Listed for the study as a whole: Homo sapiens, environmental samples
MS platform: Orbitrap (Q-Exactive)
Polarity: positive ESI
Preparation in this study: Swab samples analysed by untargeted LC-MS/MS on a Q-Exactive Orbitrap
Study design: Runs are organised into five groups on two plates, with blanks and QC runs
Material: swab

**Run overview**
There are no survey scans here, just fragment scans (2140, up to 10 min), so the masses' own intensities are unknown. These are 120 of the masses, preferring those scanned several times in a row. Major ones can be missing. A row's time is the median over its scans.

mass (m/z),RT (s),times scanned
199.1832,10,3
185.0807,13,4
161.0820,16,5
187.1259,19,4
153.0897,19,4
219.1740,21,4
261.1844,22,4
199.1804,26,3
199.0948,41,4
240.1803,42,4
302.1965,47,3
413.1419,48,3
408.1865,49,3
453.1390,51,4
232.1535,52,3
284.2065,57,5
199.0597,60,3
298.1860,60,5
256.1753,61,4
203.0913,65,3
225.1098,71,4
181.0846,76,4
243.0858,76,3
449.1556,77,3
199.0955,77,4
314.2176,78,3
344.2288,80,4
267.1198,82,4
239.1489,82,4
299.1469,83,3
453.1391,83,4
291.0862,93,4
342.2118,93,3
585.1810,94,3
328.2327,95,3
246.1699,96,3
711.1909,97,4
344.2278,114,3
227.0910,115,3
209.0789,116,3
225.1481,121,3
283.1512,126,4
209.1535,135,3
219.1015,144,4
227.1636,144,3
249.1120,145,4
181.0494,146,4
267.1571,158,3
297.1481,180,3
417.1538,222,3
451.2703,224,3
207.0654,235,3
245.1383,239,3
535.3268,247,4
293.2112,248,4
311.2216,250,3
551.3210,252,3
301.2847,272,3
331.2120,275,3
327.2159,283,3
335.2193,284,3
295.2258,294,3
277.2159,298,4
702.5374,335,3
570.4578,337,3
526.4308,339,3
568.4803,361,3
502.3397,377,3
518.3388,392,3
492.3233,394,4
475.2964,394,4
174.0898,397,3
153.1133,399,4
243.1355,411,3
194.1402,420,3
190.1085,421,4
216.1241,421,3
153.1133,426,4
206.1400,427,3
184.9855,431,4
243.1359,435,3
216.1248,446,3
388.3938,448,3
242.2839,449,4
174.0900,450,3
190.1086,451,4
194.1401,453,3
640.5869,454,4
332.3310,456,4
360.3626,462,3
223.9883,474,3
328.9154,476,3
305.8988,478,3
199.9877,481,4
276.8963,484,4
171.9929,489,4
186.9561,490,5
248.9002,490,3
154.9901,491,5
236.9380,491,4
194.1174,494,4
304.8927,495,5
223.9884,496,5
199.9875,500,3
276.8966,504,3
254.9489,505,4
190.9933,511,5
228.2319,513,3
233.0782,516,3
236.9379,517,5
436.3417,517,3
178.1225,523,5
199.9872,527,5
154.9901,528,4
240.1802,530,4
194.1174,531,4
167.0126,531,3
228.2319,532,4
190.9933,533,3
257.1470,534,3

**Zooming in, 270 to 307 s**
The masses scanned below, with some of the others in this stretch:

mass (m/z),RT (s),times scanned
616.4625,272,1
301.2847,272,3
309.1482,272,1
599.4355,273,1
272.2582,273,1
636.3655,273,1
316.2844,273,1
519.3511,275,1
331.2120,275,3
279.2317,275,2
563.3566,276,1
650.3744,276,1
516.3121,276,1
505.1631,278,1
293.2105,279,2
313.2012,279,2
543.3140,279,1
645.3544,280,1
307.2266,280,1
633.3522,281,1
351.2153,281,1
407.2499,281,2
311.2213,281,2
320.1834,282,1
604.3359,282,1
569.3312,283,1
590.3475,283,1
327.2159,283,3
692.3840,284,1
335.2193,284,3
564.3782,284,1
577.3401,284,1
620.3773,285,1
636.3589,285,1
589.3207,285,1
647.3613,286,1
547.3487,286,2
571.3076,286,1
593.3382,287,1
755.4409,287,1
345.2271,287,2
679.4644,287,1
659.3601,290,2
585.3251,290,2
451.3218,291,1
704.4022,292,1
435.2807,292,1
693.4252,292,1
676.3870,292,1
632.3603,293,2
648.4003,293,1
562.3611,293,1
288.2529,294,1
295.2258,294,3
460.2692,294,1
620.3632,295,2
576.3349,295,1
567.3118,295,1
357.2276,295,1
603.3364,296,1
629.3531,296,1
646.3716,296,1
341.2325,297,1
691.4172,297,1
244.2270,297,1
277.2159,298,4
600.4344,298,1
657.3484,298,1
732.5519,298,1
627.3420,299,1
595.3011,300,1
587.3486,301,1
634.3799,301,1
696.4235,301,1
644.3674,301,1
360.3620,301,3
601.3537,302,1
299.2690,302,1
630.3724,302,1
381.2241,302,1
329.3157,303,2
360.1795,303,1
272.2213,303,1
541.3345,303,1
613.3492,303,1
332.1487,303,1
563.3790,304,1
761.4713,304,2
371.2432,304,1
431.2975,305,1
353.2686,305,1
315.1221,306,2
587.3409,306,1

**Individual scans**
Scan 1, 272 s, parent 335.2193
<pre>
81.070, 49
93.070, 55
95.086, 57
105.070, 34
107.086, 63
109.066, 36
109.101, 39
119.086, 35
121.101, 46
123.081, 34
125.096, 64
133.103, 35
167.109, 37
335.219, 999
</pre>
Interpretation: C18H32NaO4+; most likely C18H32O4 as [M+Na]+. No structure assigned. A better scan would help confirm this. Estimated probability 0.74.
Fragment ions: 81.070 = C6H9+; 93.070 = C7H9+; 95.086 = C7H11+; 105.070 = C8H9+; 107.086 = C8H11+; 109.101 = C8H13+; 119.086 = C9H11+; 121.101 = C9H13+; 123.081 = C8H11O+; 125.096 = C8H13O+; 335.219 = precursor

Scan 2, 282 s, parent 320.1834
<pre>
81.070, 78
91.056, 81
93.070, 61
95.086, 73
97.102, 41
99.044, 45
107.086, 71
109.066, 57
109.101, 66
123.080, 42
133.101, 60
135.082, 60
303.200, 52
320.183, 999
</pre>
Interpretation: The ion is C16H27NNaO4+. This ion alone may not settle the call.

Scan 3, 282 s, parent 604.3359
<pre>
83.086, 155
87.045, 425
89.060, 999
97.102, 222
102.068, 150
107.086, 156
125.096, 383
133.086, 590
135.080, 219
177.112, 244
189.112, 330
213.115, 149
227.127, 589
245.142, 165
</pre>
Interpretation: Low-mass fragments fit 125.096 C8H13O+, 107.086 C8H11+, 97.102 C7H13+, 89.060 C4H9O2+, 87.045 C4H7O2+, 83.086 C6H11+. Commonly read as 89.060 (polyethylene glycol unit), though other structures fit.

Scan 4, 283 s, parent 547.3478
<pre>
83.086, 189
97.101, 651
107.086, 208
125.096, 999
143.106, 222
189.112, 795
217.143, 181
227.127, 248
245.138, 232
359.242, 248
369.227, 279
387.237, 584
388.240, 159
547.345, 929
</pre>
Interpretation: C28H51O10+; most likely C28H50O10 as [M+H]+. No structure assigned. Estimated probability 0.85.
Fragment ions: 83.086 = C6H11+; 97.101 = C7H13+; 107.086 = C8H11+; 125.096 = C8H13O+; 143.106 = C8H15O2+; 189.112 = C9H17O4+; 217.143 = C11H21O4+; 227.127 = C12H19O4+; 245.138 = C12H21O5+; 359.242 = C19H35O6+ (C9H16O4 lost); 369.227 = C20H33O6+ (C8H18O4 lost); 387.237 = C20H35O7+ (C8H16O3 lost); 547.345 = precursor

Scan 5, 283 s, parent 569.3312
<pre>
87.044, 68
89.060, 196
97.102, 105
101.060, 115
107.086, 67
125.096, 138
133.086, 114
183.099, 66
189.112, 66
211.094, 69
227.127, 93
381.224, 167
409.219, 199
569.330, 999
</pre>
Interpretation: Comes out with scan 4, and together they fit one molecule, C28H50O10, as [M+H]+ there and [M+Na]+ here. That would make the ion C28H50NaO10+.
Fragment ions: 87.044 = C4H7O2+; 89.060 = C4H9O2+; 97.102 = C7H13+; 101.060 = C5H9O2+; 107.086 = C8H11+; 125.096 = C8H13O+; 183.099 = C8H16NaO3+; 189.112 = C9H17O4+; 211.094 = C9H16NaO4+; 227.127 = C12H19O4+; 381.224 = C19H34NaO6+ (C9H16O4 lost); 409.219 = C20H34NaO7+ (C8H16O3 lost); 569.330 = precursor

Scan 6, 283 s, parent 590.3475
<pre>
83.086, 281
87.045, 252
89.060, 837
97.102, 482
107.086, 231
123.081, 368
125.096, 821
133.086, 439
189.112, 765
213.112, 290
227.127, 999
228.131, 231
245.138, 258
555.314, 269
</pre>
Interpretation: Low-mass fragments fit 125.096 C8H13O+, 123.081 C8H11O+, 107.086 C8H11+, 97.102 C7H13+, 89.060 C4H9O2+, 87.045 C4H7O2+, 83.086 C6H11+. Commonly read as 89.060 (polyethylene glycol unit), though other structures fit.

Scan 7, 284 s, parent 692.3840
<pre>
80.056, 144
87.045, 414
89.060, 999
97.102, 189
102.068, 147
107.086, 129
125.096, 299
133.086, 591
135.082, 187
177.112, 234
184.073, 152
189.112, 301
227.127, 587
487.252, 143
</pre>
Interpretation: C33H58NO14+; most likely C33H54O14 as [M+NH4]+. No structure assigned. A better scan would help confirm this. Estimated probability 0.77.
Fragment ions: 87.045 = C4H7O2+; 89.060 = C4H9O2+; 97.102 = C7H13+; 107.086 = C8H11+; 125.096 = C8H13O+; 177.112 = C8H17O4+; 189.112 = C9H17O4+; 227.127 = C12H19O4+; 487.252 = C24H39O10+

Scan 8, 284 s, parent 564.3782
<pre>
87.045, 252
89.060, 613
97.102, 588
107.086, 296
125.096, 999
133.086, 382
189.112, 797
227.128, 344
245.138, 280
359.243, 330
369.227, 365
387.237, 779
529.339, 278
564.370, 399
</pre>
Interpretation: Low-mass fragments fit 125.096 C8H13O+, 107.086 C8H11+, 97.102 C7H13+, 89.060 C4H9O2+, 87.045 C4H7O2+. Commonly read as 89.060 (polyethylene glycol unit), though other structures fit.

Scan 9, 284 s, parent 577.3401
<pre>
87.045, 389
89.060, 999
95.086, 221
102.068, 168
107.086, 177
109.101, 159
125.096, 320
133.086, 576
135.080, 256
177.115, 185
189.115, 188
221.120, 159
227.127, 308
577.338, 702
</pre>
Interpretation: Low-mass fragments fit 125.096 C8H13O+, 109.101 C8H13+, 107.086 C8H11+, 95.086 C7H11+, 89.060 C4H9O2+, 87.045 C4H7O2+. Commonly read as 89.060 (polyethylene glycol unit), though other structures fit.

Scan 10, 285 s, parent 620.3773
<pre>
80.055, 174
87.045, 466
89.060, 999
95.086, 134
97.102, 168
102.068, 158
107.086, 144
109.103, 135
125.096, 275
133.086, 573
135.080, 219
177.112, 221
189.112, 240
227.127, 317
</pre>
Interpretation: Low-mass fragments fit 125.096 C8H13O+, 107.086 C8H11+, 97.102 C7H13+, 95.086 C7H11+, 89.060 C4H9O2+, 87.045 C4H7O2+. Commonly read as 89.060 (polyethylene glycol unit), though other structures fit. Ranked ion formulas (unconfirmed): C34H54NO9+, score 0.17.

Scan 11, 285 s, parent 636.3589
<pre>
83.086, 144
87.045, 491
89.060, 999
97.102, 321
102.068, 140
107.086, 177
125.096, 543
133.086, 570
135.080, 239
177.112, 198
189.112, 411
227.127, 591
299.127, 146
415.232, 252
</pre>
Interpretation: Tentative composition C30H54NO13+.
Fragment ions: 83.086 = C6H11+; 87.045 = C4H7O2+; 89.060 = C4H9O2+; 97.102 = C7H13+; 107.086 = C8H11+; 125.096 = C8H13O+; 135.080 = C9H11O+; 177.112 = C8H17O4+; 189.112 = C9H17O4+; 227.127 = C12H19O4+; 299.127 = C18H19O4+; 415.232 = C21H35O8+

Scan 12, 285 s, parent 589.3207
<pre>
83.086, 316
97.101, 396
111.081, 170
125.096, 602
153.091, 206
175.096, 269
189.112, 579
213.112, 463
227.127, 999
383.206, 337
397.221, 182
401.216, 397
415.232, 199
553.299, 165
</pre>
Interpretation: Tentative composition C29H49O12+.
Fragment ions: 83.086 = C6H11+; 97.101 = C7H13+; 111.081 = C7H11O+; 125.096 = C8H13O+; 153.091 = C9H13O2+; 175.096 = C8H15O4+; 189.112 = C9H17O4+; 213.112 = C11H17O4+; 227.127 = C12H19O4+; 383.206 = C20H31O7+; 397.221 = C21H33O7+ (C8H16O5 lost); 401.216 = C20H33O8+ (C9H16O4 lost); 415.232 = C21H35O8+ (C8H14O4 lost); 553.299 = C29H45O10+ (2 H2O lost)

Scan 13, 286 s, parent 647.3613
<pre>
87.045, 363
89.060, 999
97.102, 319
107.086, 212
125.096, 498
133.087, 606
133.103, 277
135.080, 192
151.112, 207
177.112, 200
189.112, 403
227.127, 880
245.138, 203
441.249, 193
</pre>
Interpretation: Tentative composition C32H55O13+. This ion alone may not settle the call. Estimated probability 0.70.
Fragment ions: 87.045 = C4H7O2+; 89.060 = C4H9O2+; 97.102 = C7H13+; 107.086 = C8H11+; 125.096 = C8H13O+; 135.080 = C9H11O+; 151.112 = C10H15O+; 177.112 = C8H17O4+; 189.112 = C9H17O4+; 227.127 = C12H19O4+; 245.138 = C12H21O5+; 441.249 = C23H37O8+

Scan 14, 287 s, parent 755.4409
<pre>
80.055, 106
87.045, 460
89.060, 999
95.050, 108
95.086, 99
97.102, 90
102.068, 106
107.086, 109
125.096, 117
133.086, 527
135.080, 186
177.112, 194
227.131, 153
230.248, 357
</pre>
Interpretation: Low-mass fragments fit 107.086 C8H11+, 97.102 C7H13+, 95.086 C7H11+, 95.050 C6H7O+, 89.060 C4H9O2+, 87.045 C4H7O2+. Commonly read as 89.060 (polyethylene glycol unit), though other structures fit.

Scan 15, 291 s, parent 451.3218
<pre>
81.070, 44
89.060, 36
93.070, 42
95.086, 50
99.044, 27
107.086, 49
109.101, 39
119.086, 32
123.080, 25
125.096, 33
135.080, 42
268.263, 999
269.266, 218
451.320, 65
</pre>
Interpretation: Tentative composition C22H47N2O5S+. A better scan would help confirm this. Estimated probability 0.71.
Fragment ions: 81.070 = C6H9+; 93.070 = C7H9+; 95.086 = C7H11+; 107.086 = C8H11+; 135.080 = C9H11O+; 268.263 = C17H34NO+ (C5H13NO4S lost); 451.320 = precursor
Candidates for C22H46N2O5S [M+H]+, with the chance of each: CCCCCCCCCCCCCC(=O)NCCC[N+](C)(C)CC(O)CS(=O)(=O)[O-], p=0.31; something else, p=0.69

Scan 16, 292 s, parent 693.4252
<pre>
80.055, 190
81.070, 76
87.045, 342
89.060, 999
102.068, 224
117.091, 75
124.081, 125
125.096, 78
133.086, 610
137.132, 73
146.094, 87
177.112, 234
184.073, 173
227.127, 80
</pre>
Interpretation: Low-mass fragments fit 137.132 C10H17+, 125.096 C8H13O+, 117.091 C6H13O2+, 89.060 C4H9O2+, 87.045 C4H7O2+, 81.070 C6H9+. Commonly read as 89.060 (polyethylene glycol unit), though other structures fit.

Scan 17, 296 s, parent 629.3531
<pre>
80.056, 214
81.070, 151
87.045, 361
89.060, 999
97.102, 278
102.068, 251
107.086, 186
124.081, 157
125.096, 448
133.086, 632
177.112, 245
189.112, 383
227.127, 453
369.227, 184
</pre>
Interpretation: Tentative composition C32H53O12+. A better scan would help confirm this. Estimated probability 0.71.
Fragment ions: 81.070 = C6H9+; 87.045 = C4H7O2+; 89.060 = C4H9O2+; 97.102 = C7H13+; 107.086 = C8H11+; 125.096 = C8H13O+; 177.112 = C8H17O4+; 189.112 = C9H17O4+; 227.127 = C12H19O4+; 369.227 = C20H33O6+

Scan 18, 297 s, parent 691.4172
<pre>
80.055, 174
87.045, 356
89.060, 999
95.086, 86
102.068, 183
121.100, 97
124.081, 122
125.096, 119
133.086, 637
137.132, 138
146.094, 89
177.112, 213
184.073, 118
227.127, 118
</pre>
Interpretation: Low-mass fragments fit 137.132 C10H17+, 125.096 C8H13O+, 95.086 C7H11+, 89.060 C4H9O2+, 87.045 C4H7O2+. Commonly read as 89.060 (polyethylene glycol unit), though other structures fit.

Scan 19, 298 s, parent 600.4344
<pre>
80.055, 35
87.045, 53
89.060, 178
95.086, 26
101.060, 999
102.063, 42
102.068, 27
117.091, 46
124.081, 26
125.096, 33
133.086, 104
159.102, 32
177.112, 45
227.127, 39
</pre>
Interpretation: C29H62NO11+; most likely C29H58O11 as [M+NH4]+. No structure assigned. Estimated probability 0.83.
Fragment ions: 87.045 = C4H7O2+; 89.060 = C4H9O2+; 101.060 = C5H9O2+; 117.091 = C6H13O2+; 177.112 = C8H17O4+

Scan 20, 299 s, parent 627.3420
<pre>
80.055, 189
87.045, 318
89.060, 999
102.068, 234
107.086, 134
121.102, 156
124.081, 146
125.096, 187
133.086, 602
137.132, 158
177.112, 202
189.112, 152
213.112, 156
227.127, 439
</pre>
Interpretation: Low-mass fragments fit 137.132 C10H17+, 125.096 C8H13O+, 121.102 C9H13+, 107.086 C8H11+, 89.060 C4H9O2+, 87.045 C4H7O2+. Commonly read as 89.060 (polyethylene glycol unit), though other structures fit.

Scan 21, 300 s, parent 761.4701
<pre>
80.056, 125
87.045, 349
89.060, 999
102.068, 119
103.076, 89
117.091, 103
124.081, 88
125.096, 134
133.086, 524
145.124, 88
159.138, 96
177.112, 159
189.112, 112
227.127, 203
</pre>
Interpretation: Low-mass fragments fit 125.096 C8H13O+, 117.091 C6H13O2+, 103.076 C5H11O2+, 89.060 C4H9O2+, 87.045 C4H7O2+. Commonly read as 89.060 (polyethylene glycol unit), though other structures fit.

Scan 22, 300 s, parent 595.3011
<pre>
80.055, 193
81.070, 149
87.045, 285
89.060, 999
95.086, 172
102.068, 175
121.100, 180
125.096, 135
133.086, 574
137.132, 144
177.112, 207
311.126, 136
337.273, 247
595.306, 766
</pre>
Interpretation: Low-mass fragments fit 137.132 C10H17+, 125.096 C8H13O+, 95.086 C7H11+, 89.060 C4H9O2+, 87.045 C4H7O2+, 81.070 C6H9+. Commonly read as 89.060 (polyethylene glycol unit), though other structures fit.

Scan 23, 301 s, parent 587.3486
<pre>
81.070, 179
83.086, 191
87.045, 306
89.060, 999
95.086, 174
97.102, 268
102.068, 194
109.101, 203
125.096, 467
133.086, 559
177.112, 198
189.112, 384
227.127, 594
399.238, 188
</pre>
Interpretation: Low-mass fragments fit 125.096 C8H13O+, 109.101 C8H13+, 97.102 C7H13+, 95.086 C7H11+, 89.060 C4H9O2+, 87.045 C4H7O2+, 83.086 C6H11+, 81.070 C6H9+. Commonly read as 89.060 (polyethylene glycol unit), though other structures fit.

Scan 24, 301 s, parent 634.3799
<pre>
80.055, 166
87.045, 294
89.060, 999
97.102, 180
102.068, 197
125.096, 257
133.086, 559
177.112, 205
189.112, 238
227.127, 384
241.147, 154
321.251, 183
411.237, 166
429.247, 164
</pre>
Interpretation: Tentative composition C31H56NO12+.
Fragment ions: 87.045 = C4H7O2+; 89.060 = C4H9O2+; 97.102 = C7H13+; 125.096 = C8H13O+; 177.112 = C8H17O4+; 189.112 = C9H17O4+; 227.127 = C12H19O4+; 241.147 = C16H19NO+•; 411.237 = C22H35O7+; 429.247 = C22H37O8+

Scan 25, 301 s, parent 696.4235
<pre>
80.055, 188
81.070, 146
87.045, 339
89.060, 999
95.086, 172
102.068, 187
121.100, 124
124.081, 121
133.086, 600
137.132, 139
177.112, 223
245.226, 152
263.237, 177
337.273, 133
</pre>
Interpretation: Low-mass fragments fit 137.132 C10H17+, 95.086 C7H11+, 89.060 C4H9O2+, 87.045 C4H7O2+, 81.070 C6H9+. Commonly read as 89.060 (polyethylene glycol unit), though other structures fit. Ranked ion formulas (unconfirmed): C37H63NO9P+, score 0.46.

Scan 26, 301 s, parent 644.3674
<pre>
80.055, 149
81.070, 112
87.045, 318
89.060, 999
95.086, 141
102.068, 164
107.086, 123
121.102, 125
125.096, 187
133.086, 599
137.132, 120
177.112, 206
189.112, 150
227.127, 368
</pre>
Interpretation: Low-mass fragments fit 137.132 C10H17+, 125.096 C8H13O+, 121.102 C9H13+, 107.086 C8H11+, 95.086 C7H11+, 89.060 C4H9O2+, 87.045 C4H7O2+, 81.070 C6H9+. Commonly read as 89.060 (polyethylene glycol unit), though other structures fit.

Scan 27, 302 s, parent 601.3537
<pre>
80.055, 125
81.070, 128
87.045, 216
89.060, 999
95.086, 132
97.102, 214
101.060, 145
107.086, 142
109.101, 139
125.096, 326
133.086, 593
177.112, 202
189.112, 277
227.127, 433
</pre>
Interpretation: Low-mass fragments fit 125.096 C8H13O+, 109.101 C8H13+, 107.086 C8H11+, 101.060 C5H9O2+, 97.102 C7H13+, 95.086 C7H11+, 89.060 C4H9O2+, 87.045 C4H7O2+, 81.070 C6H9+. Commonly read as 89.060 (polyethylene glycol unit), though other structures fit. Ranked ion formulas (unconfirmed): C26H53N2O13+, score 0.16.

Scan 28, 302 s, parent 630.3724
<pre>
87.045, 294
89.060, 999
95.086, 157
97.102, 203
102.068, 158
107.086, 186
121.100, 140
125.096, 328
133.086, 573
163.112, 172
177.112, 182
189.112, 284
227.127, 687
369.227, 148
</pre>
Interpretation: Low-mass fragments fit 125.096 C8H13O+, 107.086 C8H11+, 97.102 C7H13+, 95.086 C7H11+, 89.060 C4H9O2+, 87.045 C4H7O2+. Commonly read as 89.060 (polyethylene glycol unit), though other structures fit.

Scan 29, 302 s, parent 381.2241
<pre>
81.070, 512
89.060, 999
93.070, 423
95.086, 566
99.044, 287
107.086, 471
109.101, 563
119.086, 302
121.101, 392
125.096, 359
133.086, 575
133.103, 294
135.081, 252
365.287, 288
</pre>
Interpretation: Tentative composition C19H34NaO6+. This ion alone may not settle the call. Estimated probability 0.74.
Fragment ions: 81.070 = C6H9+; 89.060 = C4H9O2+; 93.070 = C7H9+; 95.086 = C7H11+; 99.044 = C5H7O2+; 107.086 = C8H11+; 109.101 = C8H13+; 119.086 = C9H11+; 121.101 = C9H13+; 125.096 = C8H13O+; 135.081 = C9H11O+

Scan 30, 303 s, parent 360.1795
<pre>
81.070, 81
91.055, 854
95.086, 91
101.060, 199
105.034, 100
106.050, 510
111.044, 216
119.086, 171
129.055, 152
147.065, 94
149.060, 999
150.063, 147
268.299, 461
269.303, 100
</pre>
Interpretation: Tentative composition C20H26NO5+. A better scan would help confirm this. Estimated probability 0.71.
Fragment ions: 81.070 = C6H9+; 91.055 = C7H7+; 95.086 = C7H11+; 101.060 = C5H9O2+; 105.034 = C7H5O+; 111.044 = C6H7O2+; 119.086 = C9H11+; 129.055 = C6H9O3+; 147.065 = C6H11O4+; 149.060 = C9H9O2+

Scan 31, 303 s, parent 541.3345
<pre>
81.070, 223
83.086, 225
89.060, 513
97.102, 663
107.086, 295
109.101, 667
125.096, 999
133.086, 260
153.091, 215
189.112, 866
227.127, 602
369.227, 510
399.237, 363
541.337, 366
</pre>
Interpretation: Tentative composition C27H50NaO9+. This spectrum alone may not be enough to confirm it. Estimated probability 0.72.
Fragment ions: 81.070 = C6H9+; 83.086 = C6H11+; 89.060 = C4H9O2+; 97.102 = C7H13+; 107.086 = C8H11+; 109.101 = C8H13+; 125.096 = C8H13O+; 153.091 = C9H13O2+; 189.112 = C9H17O4+; 227.127 = C12H19O4+; 541.337 = precursor
Candidates for C27H50O9 [M+Na]+, with the chance of each: CCCCCCCCC(CC(=O)O)OC(=O)CC(CCCCCCC)OC1OC(C)C(O)C(O)C1O (in silico), p=0.09; CCCCCCCC(CC(=O)OC)OC(=O)CC(CCCCCCC)OC1OC(C)C(O)C(O)C1O (in silico), p=0.03; something else, p=0.88

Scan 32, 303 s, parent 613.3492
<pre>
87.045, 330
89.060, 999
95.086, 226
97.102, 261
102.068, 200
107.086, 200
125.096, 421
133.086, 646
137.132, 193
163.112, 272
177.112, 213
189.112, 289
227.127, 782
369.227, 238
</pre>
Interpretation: Low-mass fragments fit 137.132 C10H17+, 125.096 C8H13O+, 107.086 C8H11+, 97.102 C7H13+, 95.086 C7H11+, 89.060 C4H9O2+, 87.045 C4H7O2+. Commonly read as 89.060 (polyethylene glycol unit), though other structures fit. Ranked ion formulas (unconfirmed): C32H54O9P+, score 0.35.

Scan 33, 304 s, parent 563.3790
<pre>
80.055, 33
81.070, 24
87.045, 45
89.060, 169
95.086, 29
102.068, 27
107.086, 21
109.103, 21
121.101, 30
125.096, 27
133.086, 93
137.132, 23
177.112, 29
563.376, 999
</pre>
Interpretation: Tentative composition C27H56NaO10+. This ion alone may not settle the call. Estimated probability 0.72.
Fragment ions: 81.070 = C6H9+; 87.045 = C4H7O2+; 89.060 = C4H9O2+; 95.086 = C7H11+; 107.086 = C8H11+; 121.101 = C9H13+; 125.096 = C8H13O+; 137.132 = C10H17+; 177.112 = C8H17O4+; 563.376 = precursor

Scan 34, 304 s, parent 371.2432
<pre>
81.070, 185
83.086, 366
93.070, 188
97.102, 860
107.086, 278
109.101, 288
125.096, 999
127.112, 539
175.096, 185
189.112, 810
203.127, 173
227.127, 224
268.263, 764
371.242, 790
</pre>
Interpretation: C20H35O6+; most likely C20H34O6 as [M+H]+. No structure assigned. Estimated probability 0.81.
Fragment ions: 81.070 = C6H9+; 83.086 = C6H11+; 93.070 = C7H9+; 97.102 = C7H13+; 107.086 = C8H11+; 109.101 = C8H13+; 125.096 = C8H13O+; 127.112 = C8H15O+; 175.096 = C8H15O4+ (C12H20O2 lost); 189.112 = C9H17O4+ (C11H18O2 lost); 203.127 = C10H19O4+ (C10H16O2 lost); 227.127 = C12H19O4+ (C8H16O2 lost); 371.242 = precursor

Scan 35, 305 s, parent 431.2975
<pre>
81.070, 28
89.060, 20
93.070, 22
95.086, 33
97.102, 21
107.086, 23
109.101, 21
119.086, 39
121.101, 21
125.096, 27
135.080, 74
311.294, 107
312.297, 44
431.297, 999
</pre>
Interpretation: Low-mass fragments fit 125.096 C8H13O+, 121.101 C9H13+, 119.086 C9H11+, 109.101 C8H13+, 107.086 C8H11+, 97.102 C7H13+, 95.086 C7H11+, 93.070 C7H9+, 89.060 C4H9O2+, 81.070 C6H9+. Commonly read as 89.060 (polyethylene glycol unit), though other structures fit.

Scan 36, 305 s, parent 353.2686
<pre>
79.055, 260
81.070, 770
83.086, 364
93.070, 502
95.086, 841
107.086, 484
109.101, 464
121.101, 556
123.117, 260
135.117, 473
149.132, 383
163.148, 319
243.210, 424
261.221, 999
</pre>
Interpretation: A weak lead: MG 18:3, C21H36O4, [M+H]+. Estimated probability 0.56.
Fragment ions: 79.055 = C6H7+; 81.070 = C6H9+; 83.086 = C6H11+; 93.070 = C7H9+; 95.086 = C7H11+; 107.086 = C8H11+; 109.101 = C8H13+; 121.101 = C9H13+; 123.117 = C9H15+; 135.117 = C10H15+; 149.132 = C11H17+; 163.148 = C12H19+ (C9H18O4 lost); 243.210 = C18H27+; 261.221 = C18H29O+ (C3H8O3 lost)

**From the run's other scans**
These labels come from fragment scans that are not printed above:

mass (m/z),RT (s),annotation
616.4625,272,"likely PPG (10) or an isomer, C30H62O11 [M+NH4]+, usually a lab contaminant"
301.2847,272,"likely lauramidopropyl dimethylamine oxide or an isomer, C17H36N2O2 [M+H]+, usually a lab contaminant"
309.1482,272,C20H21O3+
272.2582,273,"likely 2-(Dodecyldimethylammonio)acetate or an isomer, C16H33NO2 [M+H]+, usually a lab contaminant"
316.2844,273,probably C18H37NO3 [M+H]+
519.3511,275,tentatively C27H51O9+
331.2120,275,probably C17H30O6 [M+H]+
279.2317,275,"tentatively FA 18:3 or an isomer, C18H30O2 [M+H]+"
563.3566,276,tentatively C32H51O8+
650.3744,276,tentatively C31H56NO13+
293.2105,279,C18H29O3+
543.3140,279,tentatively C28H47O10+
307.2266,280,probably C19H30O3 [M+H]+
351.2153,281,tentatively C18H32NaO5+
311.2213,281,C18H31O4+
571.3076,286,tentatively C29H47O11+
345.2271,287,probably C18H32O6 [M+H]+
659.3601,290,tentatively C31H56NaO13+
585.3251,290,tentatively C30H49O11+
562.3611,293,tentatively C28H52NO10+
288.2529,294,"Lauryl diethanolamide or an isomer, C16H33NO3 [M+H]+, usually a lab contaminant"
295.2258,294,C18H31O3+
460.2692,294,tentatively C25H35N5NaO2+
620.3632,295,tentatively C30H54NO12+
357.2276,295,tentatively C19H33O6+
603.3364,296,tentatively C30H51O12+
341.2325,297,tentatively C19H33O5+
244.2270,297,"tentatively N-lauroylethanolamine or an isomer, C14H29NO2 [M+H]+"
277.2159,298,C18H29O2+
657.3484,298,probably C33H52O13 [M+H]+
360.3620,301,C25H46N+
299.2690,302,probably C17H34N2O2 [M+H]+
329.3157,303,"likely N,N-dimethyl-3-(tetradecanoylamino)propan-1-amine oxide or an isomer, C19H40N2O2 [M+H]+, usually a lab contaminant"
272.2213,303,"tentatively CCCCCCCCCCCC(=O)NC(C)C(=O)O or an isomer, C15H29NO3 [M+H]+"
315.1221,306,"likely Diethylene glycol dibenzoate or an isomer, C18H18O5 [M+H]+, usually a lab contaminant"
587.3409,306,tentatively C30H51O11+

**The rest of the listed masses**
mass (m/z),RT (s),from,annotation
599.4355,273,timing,"probably [M+H]+ of the molecule that gives 616.4625 (likely PPG (10) or an isomer), usually a lab contaminant"
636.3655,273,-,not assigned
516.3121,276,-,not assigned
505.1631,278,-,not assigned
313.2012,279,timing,probably [M+H-H2O]+ of the molecule that gives 331.2120 (C17H30O6)
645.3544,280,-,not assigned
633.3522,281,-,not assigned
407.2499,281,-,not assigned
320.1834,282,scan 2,probably C16H27NNaO4+
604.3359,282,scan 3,not assigned
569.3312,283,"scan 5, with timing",probably [M+Na]+ of the molecule that gives 547.3487 (C28H50O10)
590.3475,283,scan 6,not assigned
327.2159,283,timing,probably [M+H-H2O]+ of the molecule that gives 345.2271 (C18H32O6)
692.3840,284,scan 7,probably C33H54O14 [M+NH4]+
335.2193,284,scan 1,probably C18H32O4 [M+Na]+
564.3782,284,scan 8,not assigned
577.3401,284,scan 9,not assigned
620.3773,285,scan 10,not assigned
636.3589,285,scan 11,tentatively C30H54NO13+
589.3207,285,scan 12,tentatively C29H49O12+
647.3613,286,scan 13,tentatively C32H55O13+
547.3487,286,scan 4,probably C28H50O10 [M+H]+
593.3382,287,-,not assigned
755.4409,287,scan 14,not assigned
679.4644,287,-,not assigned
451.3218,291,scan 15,tentatively C22H47N2O5S+
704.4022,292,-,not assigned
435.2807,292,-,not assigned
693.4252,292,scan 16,not assigned
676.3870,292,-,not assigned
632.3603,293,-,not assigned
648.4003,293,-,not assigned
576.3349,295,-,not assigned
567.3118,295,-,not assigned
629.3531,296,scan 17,tentatively C32H53O12+
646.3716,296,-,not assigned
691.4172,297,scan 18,not assigned
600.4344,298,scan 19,probably C29H58O11 [M+NH4]+
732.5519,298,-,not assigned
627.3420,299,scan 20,not assigned
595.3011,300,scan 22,not assigned
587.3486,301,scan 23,not assigned
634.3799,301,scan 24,tentatively C31H56NO12+
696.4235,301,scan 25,not assigned
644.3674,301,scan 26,not assigned
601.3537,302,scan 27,not assigned
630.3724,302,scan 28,not assigned
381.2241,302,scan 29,tentatively C19H34NaO6+
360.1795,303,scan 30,tentatively C20H26NO5+
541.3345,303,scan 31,tentatively C27H50NaO9+
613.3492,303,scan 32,not assigned
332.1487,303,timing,"probably [M+NH4]+ of the molecule that gives 315.1221 (likely Diethylene glycol dibenzoate or an isomer), usually a lab contaminant"
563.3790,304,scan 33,tentatively C27H56NaO10+
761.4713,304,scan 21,not assigned
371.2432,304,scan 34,probably C20H34O6 [M+H]+
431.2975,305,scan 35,not assigned
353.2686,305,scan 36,"tentatively MG 18:3, C21H36O4 [M+H]+"

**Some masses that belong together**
- At 272 s, 2 masses probably come from one molecule, likely PPG (10) or an isomer (C30H62O11), usually a lab contaminant: 616.4625 [M+NH4]+ and 599.4355 [M+H]+.
- At 275 s, 2 masses probably come from one molecule, C17H30O6: 331.2120 [M+H]+ and 313.2012 [M+H-H2O]+.
- At 286 s, 2 masses probably come from one molecule, C28H50O10: 547.3487 [M+H]+ and 569.3312 [M+Na]+.
- At 287 s, 2 masses probably come from one molecule, C18H32O6: 345.2271 [M+H]+ and 327.2159 [M+H-H2O]+.
- At 306 s, 2 masses probably come from one molecule, likely Diethylene glycol dibenzoate or an isomer (C18H18O5), usually a lab contaminant: 315.1221 [M+H]+ and 332.1487 [M+NH4]+.